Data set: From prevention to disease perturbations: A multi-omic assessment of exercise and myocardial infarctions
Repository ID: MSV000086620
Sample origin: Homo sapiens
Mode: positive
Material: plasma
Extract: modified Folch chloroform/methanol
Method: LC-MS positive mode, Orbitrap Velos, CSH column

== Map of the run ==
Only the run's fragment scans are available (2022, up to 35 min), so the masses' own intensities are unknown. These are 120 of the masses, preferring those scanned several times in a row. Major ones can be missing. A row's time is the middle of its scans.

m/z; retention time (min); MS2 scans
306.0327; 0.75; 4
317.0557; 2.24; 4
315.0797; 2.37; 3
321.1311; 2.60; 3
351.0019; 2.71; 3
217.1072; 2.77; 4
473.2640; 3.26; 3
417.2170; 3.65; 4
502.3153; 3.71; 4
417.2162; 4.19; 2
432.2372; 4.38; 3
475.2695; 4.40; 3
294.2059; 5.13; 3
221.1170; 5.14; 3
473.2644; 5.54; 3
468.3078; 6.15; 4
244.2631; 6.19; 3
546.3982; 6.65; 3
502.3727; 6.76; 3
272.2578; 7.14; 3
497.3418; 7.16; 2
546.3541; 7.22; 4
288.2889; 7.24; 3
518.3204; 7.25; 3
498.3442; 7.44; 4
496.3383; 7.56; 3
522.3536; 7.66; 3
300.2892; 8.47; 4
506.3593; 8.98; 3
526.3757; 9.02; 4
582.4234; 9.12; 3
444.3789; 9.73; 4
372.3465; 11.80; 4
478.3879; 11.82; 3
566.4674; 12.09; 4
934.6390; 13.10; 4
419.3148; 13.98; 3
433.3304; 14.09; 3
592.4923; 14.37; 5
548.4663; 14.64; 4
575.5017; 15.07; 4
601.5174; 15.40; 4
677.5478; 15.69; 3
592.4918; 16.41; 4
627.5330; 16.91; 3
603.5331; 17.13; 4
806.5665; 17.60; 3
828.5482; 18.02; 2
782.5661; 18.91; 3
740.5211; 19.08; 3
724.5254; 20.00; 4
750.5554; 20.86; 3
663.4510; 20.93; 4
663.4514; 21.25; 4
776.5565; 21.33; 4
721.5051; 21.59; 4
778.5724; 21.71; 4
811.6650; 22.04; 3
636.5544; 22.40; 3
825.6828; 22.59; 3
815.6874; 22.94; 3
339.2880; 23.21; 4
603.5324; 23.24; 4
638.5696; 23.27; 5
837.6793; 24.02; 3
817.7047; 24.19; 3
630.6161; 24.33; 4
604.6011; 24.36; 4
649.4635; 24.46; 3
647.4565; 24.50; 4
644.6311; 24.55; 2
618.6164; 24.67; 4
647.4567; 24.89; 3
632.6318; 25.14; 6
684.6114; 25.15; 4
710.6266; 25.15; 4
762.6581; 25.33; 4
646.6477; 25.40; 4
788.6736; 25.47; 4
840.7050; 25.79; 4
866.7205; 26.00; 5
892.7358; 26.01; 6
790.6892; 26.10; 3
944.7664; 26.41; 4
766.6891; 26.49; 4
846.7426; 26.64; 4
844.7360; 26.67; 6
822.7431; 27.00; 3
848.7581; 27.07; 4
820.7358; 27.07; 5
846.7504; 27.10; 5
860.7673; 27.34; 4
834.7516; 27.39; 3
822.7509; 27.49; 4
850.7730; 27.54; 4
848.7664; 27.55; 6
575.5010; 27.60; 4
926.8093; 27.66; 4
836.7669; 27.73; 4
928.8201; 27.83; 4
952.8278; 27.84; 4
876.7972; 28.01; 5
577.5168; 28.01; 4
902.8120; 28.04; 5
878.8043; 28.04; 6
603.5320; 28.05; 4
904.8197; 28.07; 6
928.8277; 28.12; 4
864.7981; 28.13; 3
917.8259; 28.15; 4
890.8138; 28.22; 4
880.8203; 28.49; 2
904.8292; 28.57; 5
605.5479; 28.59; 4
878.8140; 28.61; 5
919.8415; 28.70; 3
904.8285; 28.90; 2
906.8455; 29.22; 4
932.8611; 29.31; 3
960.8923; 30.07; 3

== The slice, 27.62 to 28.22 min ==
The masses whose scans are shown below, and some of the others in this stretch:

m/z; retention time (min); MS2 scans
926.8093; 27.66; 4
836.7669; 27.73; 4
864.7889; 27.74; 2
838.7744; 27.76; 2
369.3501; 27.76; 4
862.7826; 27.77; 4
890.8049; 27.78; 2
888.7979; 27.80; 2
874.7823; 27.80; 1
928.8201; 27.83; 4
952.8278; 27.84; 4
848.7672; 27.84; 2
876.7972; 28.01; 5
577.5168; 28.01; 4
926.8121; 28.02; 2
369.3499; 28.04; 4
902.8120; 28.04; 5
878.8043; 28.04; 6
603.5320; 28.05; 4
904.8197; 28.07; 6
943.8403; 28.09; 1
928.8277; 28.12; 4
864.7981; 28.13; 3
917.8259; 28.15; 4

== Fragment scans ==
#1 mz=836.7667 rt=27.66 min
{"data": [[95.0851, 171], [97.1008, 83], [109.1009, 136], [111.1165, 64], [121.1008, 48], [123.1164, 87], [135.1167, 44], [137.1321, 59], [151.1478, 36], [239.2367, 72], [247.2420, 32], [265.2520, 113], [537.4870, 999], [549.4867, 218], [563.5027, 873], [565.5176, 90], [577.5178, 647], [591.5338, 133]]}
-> Lipid: TG 49:1 (C52H98O6, [M+NH4]+).
Assigned peaks:
- 95.0851 C7H11+
- 97.1008 C7H13+
- 109.1009 C8H13+
- 111.1165 C8H15+
- 121.1008 C9H13+
- 123.1164 C9H15+
- 135.1167 C10H15+
- 137.1321 C10H17+
- 239.2367 C16H31O+
- 265.2520 C18H33O+
- 537.4870 C34H65O4+
- 549.4867 C35H65O4+
- 563.5027 C36H67O4+
- 565.5176 C36H69O4+
- 577.5178 C37H69O4+
- 591.5338 C38H71O4+

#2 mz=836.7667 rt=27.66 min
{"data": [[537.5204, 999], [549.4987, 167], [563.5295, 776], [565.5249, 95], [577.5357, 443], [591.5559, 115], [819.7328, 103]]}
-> Composition C52H102NO6+; not identified further. A better scan would help confirm this.

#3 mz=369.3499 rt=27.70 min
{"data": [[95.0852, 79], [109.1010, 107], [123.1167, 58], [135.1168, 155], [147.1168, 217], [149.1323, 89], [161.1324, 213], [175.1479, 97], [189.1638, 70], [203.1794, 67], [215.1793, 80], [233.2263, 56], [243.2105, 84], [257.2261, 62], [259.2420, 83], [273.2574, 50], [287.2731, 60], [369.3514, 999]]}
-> Composition C27H45+; not identified further.
Assigned peaks:
- 95.0852 C7H11+
- 109.1010 C8H13+
- 123.1167 C9H15+
- 135.1168 C10H15+
- 147.1168 C11H15+
- 149.1323 C11H17+
- 161.1324 C12H17+
- 175.1479 C13H19+ (C14H26 lost)
- 189.1638 C14H21+ (C13H24 lost)
- 203.1794 C15H23+ (C12H22 lost)
- 215.1793 C16H23+ (C11H22 lost)
- 233.2263 C17H29+ (C10H16 lost)
- 243.2105 C18H27+ (C9H18 lost)
- 257.2261 C19H29+ (C8H16 lost)
- 259.2420 C19H31+ (C8H14 lost)
- 273.2574 C20H33+ (C7H12 lost)
- 287.2731 C21H35+ (C6H10 lost)
- 369.3514 precursor

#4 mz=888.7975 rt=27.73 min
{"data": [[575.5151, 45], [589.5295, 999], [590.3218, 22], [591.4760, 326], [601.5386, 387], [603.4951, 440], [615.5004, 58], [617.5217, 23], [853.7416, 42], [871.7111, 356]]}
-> Composition C56H106NO6+; not identified further. A better scan would help confirm this.
Assigned peaks:
- 601.5386 C36H73O6+
- 603.4951 C38H67O5+

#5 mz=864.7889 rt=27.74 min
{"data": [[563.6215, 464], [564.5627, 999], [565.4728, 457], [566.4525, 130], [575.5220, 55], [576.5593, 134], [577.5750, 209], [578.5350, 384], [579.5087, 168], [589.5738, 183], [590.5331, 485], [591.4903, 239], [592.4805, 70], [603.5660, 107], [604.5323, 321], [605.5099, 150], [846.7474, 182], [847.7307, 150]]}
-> Best ion formula, uncertain: C54H104NO6+. What was isolated is the M+2 isotope of that ion.

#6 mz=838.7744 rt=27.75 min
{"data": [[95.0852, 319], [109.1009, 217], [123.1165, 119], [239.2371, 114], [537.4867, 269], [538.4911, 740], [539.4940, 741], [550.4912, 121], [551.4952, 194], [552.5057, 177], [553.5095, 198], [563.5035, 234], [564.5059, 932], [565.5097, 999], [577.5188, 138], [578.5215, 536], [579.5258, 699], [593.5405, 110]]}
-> Composition C52H102NO6+; not identified further. What was isolated is the M+2 isotope of that ion.

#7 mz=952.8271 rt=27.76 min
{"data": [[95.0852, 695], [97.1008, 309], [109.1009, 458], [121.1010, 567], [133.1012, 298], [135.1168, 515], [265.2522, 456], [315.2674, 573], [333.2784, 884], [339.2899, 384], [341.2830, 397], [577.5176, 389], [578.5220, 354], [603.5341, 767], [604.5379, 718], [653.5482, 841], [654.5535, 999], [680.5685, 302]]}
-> triacylglycerol; TG 58:6; C61H106O6; [M+NH4]+.
Assigned peaks:
- 95.0852 C7H11+
- 97.1008 C7H13+
- 109.1009 C8H13+
- 121.1010 C9H13+
- 133.1012 C10H13+
- 135.1168 C10H15+
- 265.2522 C18H33O+
- 315.2674 C22H35O+
- 333.2784 C22H37O2+
- 339.2899 C21H39O3+
- 341.2830 C24H37O+
- 577.5176 C37H69O4+
- 603.5341 C39H71O4+
- 653.5482 C43H73O4+

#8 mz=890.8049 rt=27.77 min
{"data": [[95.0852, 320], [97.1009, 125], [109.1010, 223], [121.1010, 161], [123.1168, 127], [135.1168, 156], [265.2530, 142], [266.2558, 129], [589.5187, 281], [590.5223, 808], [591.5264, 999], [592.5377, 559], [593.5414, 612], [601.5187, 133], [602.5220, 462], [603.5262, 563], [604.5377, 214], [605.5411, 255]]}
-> Best ion formula, uncertain: C56H106NO6+. What was isolated is the M+2 isotope of that ion.

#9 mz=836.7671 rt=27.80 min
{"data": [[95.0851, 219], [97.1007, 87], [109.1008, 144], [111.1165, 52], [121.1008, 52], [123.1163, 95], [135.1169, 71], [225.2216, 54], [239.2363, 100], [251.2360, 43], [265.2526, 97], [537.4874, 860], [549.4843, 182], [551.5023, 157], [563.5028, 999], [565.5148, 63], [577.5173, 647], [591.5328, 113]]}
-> Level 3: TG 49:1 | C52H98O6 | [M+NH4]+.
Assigned peaks:
- 95.0851 C7H11+
- 97.1007 C7H13+
- 109.1008 C8H13+
- 111.1165 C8H15+
- 121.1008 C9H13+
- 123.1163 C9H15+
- 135.1169 C10H15+
- 225.2216 C15H29O+
- 239.2363 C16H31O+
- 251.2360 C17H31O+
- 265.2526 C18H33O+
- 537.4874 C34H65O4+
- 549.4843 C35H65O4+
- 551.5023 C35H67O4+
- 563.5028 C36H67O4+
- 577.5173 C37H69O4+
- 591.5328 C38H71O4+

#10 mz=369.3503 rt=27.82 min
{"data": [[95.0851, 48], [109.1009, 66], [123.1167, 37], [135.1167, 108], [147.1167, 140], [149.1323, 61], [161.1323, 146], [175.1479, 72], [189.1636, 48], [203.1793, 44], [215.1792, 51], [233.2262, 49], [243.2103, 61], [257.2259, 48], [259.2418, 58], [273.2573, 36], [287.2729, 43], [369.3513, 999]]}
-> Composition C27H45+; not identified further.
Assigned peaks:
- 95.0851 C7H11+
- 109.1009 C8H13+
- 123.1167 C9H15+
- 135.1167 C10H15+
- 147.1167 C11H15+
- 149.1323 C11H17+
- 161.1323 C12H17+
- 175.1479 C13H19+ (C14H26 lost)
- 189.1636 C14H21+ (C13H24 lost)
- 203.1793 C15H23+ (C12H22 lost)
- 215.1792 C16H23+ (C11H22 lost)
- 233.2262 C17H29+ (C10H16 lost)
- 243.2103 C18H27+ (C9H18 lost)
- 257.2259 C19H29+ (C8H16 lost)
- 259.2418 C19H31+ (C8H14 lost)
- 273.2573 C20H33+ (C7H12 lost)
- 287.2729 C21H35+ (C6H10 lost)
- 369.3513 precursor

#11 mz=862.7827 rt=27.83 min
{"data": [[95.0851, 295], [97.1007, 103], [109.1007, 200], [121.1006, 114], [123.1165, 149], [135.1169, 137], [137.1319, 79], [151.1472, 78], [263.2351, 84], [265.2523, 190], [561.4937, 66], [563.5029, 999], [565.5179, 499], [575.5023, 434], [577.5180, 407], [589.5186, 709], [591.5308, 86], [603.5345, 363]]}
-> triacylglycerol; TG 51:2; C54H100O6; [M+NH4]+.
Assigned peaks:
- 95.0851 C7H11+
- 97.1007 C7H13+
- 109.1007 C8H13+
- 121.1006 C9H13+
- 123.1165 C9H15+
- 135.1169 C10H15+
- 137.1319 C10H17+
- 151.1472 C11H19+
- 265.2523 C18H33O+
- 563.5029 C36H67O4+
- 565.5179 C36H69O4+
- 575.5023 C37H67O4+
- 577.5180 C37H69O4+
- 589.5186 C38H69O4+
- 603.5345 C39H71O4+

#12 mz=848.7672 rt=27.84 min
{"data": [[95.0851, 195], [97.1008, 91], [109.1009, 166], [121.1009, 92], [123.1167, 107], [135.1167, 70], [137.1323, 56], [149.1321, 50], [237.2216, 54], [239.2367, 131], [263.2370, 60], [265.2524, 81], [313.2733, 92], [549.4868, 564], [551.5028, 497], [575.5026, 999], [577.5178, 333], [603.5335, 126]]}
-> triacylglycerol; TG 50:2; C53H98O6; [M+NH4]+.
Assigned peaks:
- 95.0851 C7H11+
- 97.1008 C7H13+
- 109.1009 C8H13+
- 121.1009 C9H13+
- 123.1167 C9H15+
- 135.1167 C10H15+
- 137.1323 C10H17+
- 149.1321 C11H17+
- 237.2216 C16H29O+
- 239.2367 C16H31O+
- 263.2370 C18H31O+
- 265.2524 C18H33O+
- 313.2733 C19H37O3+
- 549.4868 C35H65O4+
- 551.5028 C35H67O4+
- 575.5026 C37H67O4+
- 577.5178 C37H69O4+
- 603.5335 C39H71O4+

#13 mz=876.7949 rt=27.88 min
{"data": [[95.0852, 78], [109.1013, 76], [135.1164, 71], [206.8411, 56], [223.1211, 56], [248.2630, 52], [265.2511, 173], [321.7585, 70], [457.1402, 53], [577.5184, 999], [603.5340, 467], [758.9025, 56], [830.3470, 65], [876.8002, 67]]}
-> Lipid: TG 52:2 (C55H102O6, [M+NH4]+).
Assigned peaks:
- 95.0852 C7H11+
- 109.1013 C8H13+
- 135.1164 C10H15+
- 265.2511 C18H33O+
- 577.5184 C37H69O4+
- 603.5340 C39H71O4+
- 876.8002 precursor

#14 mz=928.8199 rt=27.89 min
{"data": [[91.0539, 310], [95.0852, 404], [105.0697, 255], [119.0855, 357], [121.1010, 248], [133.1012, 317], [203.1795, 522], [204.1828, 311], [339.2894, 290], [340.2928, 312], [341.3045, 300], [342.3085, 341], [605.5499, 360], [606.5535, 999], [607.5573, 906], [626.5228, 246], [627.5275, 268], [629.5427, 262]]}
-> Composition C59H108NO6+; not identified further. What was isolated is the M+2 isotope of that ion.

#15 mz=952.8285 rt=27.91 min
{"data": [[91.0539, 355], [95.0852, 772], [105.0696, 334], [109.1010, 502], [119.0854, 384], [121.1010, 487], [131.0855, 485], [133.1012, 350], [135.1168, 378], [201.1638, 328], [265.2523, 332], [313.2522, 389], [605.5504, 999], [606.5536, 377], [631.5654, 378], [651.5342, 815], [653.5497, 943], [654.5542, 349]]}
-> Composition C61H110NO6+; not identified further.
Assigned peaks:
- 91.0539 C7H7+
- 95.0852 C7H11+
- 105.0696 C8H9+
- 109.1010 C8H13+
- 119.0854 C9H11+
- 121.1010 C9H13+
- 131.0855 C10H11+
- 133.1012 C10H13+
- 135.1168 C10H15+
- 201.1638 C15H21+
- 265.2523 C18H33O+
- 313.2522 C22H33O+
- 605.5504 C39H73O4+
- 631.5654 C41H75O4+
- 651.5342 C43H71O4+
- 653.5497 C43H73O4+

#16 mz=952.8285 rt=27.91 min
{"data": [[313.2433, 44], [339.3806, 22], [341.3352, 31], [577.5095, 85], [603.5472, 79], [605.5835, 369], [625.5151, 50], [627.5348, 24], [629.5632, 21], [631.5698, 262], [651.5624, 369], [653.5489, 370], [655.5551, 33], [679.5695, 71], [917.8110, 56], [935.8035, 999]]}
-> Composition C61H110NO6+; not identified further.
Assigned peaks:
- 603.5472 C43H71O+
- 605.5835 C40H77O3+
- 625.5151 C41H69O4+
- 631.5698 C44H73NO+•
- 653.5489 C43H73O4+
- 935.8035 C61H107O6+ (NH3 lost)

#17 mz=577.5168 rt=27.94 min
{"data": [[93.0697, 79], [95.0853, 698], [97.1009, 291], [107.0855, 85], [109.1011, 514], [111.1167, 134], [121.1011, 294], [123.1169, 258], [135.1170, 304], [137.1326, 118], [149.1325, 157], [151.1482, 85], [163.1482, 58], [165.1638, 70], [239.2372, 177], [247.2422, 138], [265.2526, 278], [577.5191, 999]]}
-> Composition C37H69O4+; not identified further. Likely class: Glycerolipids.
Assigned peaks:
- 93.0697 C7H9+
- 95.0853 C7H11+
- 97.1009 C7H13+
- 107.0855 C8H11+
- 109.1011 C8H13+
- 111.1167 C8H15+
- 121.1011 C9H13+
- 123.1169 C9H15+
- 135.1170 C10H15+
- 137.1326 C10H17+
- 149.1325 C11H17+
- 151.1482 C11H19+
- 163.1482 C12H19+
- 165.1638 C12H21+
- 239.2372 C16H31O+
- 247.2422 C18H31+
- 265.2526 C18H33O+
- 577.5191 precursor

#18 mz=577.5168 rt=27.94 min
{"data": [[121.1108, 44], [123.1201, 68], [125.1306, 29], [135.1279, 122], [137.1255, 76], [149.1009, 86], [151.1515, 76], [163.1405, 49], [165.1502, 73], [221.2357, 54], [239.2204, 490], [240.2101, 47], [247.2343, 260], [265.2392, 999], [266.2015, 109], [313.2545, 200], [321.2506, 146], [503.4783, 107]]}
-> Best ion formula, uncertain: C37H69O4+. A better scan would help confirm this. Much of the strong signal is not assigned to this ion.

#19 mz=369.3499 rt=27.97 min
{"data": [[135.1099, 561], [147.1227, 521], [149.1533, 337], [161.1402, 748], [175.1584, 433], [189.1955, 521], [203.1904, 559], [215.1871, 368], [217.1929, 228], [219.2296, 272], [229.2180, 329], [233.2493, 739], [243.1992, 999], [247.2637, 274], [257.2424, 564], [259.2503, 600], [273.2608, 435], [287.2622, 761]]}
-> Best ion formula, uncertain: C27H45+. A better scan would help confirm this. Much of the strong signal is not assigned to this ion.

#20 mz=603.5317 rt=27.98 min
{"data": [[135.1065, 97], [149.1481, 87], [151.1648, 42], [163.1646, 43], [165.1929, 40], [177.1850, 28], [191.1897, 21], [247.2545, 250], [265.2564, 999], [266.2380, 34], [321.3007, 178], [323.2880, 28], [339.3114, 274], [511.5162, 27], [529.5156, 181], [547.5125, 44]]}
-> Best ion formula, uncertain: C39H71O4+. Much of the strong signal is not assigned to this ion.

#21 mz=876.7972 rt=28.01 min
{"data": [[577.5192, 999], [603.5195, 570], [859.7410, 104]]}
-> Best ion formula, uncertain: C55H106NO6+.
Assigned peaks:
- 577.5192 C37H69O4+
- 603.5195 C38H69NO4+•

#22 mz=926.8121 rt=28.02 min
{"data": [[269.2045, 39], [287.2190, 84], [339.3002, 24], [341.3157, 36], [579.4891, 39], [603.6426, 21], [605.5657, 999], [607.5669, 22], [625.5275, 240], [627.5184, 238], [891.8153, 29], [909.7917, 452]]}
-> Best ion formula, uncertain: C59H108NO6+.
Assigned peaks:
- 605.5657 C43H73O+
- 627.5184 C40H69NO4+•
- 909.7917 C59H105O6+ (NH3 lost)

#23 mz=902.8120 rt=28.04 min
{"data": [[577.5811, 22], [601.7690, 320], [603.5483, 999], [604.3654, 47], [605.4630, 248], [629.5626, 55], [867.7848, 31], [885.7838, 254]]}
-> Best ion formula, uncertain: C57H108NO6+.

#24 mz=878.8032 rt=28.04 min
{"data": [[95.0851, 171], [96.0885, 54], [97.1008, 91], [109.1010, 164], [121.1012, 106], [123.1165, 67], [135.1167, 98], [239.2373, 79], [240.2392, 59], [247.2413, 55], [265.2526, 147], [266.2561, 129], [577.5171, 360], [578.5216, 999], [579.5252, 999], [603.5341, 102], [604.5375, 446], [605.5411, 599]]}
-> Best ion formula, uncertain: C55H106NO6+. What was isolated is the M+2 isotope of that ion.

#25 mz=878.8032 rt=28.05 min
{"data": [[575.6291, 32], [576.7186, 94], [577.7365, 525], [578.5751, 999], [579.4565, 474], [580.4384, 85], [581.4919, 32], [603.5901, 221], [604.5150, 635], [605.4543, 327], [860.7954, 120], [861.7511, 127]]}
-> Best ion formula, uncertain: C55H106NO6+. What was isolated is the M+2 isotope of that ion.

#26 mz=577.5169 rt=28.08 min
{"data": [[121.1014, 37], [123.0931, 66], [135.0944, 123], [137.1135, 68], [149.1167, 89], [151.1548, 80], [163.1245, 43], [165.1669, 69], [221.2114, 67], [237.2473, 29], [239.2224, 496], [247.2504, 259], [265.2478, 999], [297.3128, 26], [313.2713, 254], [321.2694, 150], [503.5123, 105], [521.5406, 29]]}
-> Best ion formula, uncertain: C37H69O4+. Much of the strong signal is not assigned to this ion.

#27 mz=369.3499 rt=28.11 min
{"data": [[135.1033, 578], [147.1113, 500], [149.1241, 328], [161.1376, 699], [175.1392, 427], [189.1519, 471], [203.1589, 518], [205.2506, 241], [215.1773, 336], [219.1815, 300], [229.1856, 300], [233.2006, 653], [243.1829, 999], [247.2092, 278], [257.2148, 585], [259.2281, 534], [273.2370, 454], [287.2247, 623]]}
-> Best ion formula, uncertain: C27H45+. A better scan would help confirm this. Much of the strong signal is not assigned to this ion.

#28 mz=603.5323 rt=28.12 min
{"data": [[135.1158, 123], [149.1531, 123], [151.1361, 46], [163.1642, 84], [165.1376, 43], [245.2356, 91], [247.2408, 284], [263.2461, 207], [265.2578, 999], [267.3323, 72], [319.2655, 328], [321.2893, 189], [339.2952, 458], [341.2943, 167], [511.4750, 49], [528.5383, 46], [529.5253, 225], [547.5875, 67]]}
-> Composition C39H71O4+; not identified further. Much of the strong signal is not assigned to this ion.

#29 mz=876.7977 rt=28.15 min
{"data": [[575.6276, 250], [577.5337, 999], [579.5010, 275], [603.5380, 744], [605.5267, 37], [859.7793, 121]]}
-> Composition C55H106NO6+; not identified further. A better scan would help confirm this. Much of the strong signal is not assigned to this ion.

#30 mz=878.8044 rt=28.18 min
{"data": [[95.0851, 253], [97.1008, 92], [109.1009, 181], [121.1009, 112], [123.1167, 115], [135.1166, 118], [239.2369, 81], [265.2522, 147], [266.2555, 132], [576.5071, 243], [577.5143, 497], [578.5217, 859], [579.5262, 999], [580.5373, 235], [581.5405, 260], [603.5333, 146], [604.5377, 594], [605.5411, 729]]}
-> Composition C55H106NO6+; not identified further. What was isolated is the M+2 isotope of that ion.

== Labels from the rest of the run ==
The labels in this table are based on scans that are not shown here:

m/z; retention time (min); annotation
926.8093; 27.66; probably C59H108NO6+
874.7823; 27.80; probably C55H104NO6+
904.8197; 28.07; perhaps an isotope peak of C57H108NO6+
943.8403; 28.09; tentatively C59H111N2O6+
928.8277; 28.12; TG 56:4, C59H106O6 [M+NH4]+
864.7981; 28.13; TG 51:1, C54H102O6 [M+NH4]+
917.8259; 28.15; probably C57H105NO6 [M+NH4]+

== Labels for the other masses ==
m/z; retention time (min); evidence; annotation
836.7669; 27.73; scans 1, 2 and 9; TG 49:1, C52H98O6 [M+NH4]+
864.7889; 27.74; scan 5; perhaps an isotope peak of C54H104NO6+
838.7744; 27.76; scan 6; perhaps an isotope peak of C52H102NO6+
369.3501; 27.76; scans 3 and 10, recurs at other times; C27H45+ (perhaps background, or a peak's tail)
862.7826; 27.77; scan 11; TG 51:2, C54H100O6 [M+NH4]+
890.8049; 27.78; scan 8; perhaps an isotope peak of C56H106NO6+
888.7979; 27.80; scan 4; probably C56H106NO6+
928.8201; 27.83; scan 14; perhaps an isotope peak of C59H108NO6+
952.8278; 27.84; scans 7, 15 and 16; TG 58:6, C61H106O6 [M+NH4]+
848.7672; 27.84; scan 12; TG 50:2, C53H98O6 [M+NH4]+
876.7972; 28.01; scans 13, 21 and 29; TG 52:2, C55H102O6 [M+NH4]+
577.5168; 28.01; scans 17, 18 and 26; C37H69O4+
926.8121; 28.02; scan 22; tentatively C59H108NO6+
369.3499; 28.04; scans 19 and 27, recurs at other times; tentatively C27H45+ (the spectrum may be mixed) (perhaps background, or a peak's tail)
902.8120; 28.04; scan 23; tentatively C57H108NO6+
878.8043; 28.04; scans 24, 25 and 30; perhaps an isotope peak of C55H106NO6+
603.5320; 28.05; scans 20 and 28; tentatively C39H71O4+ (the spectrum may be mixed)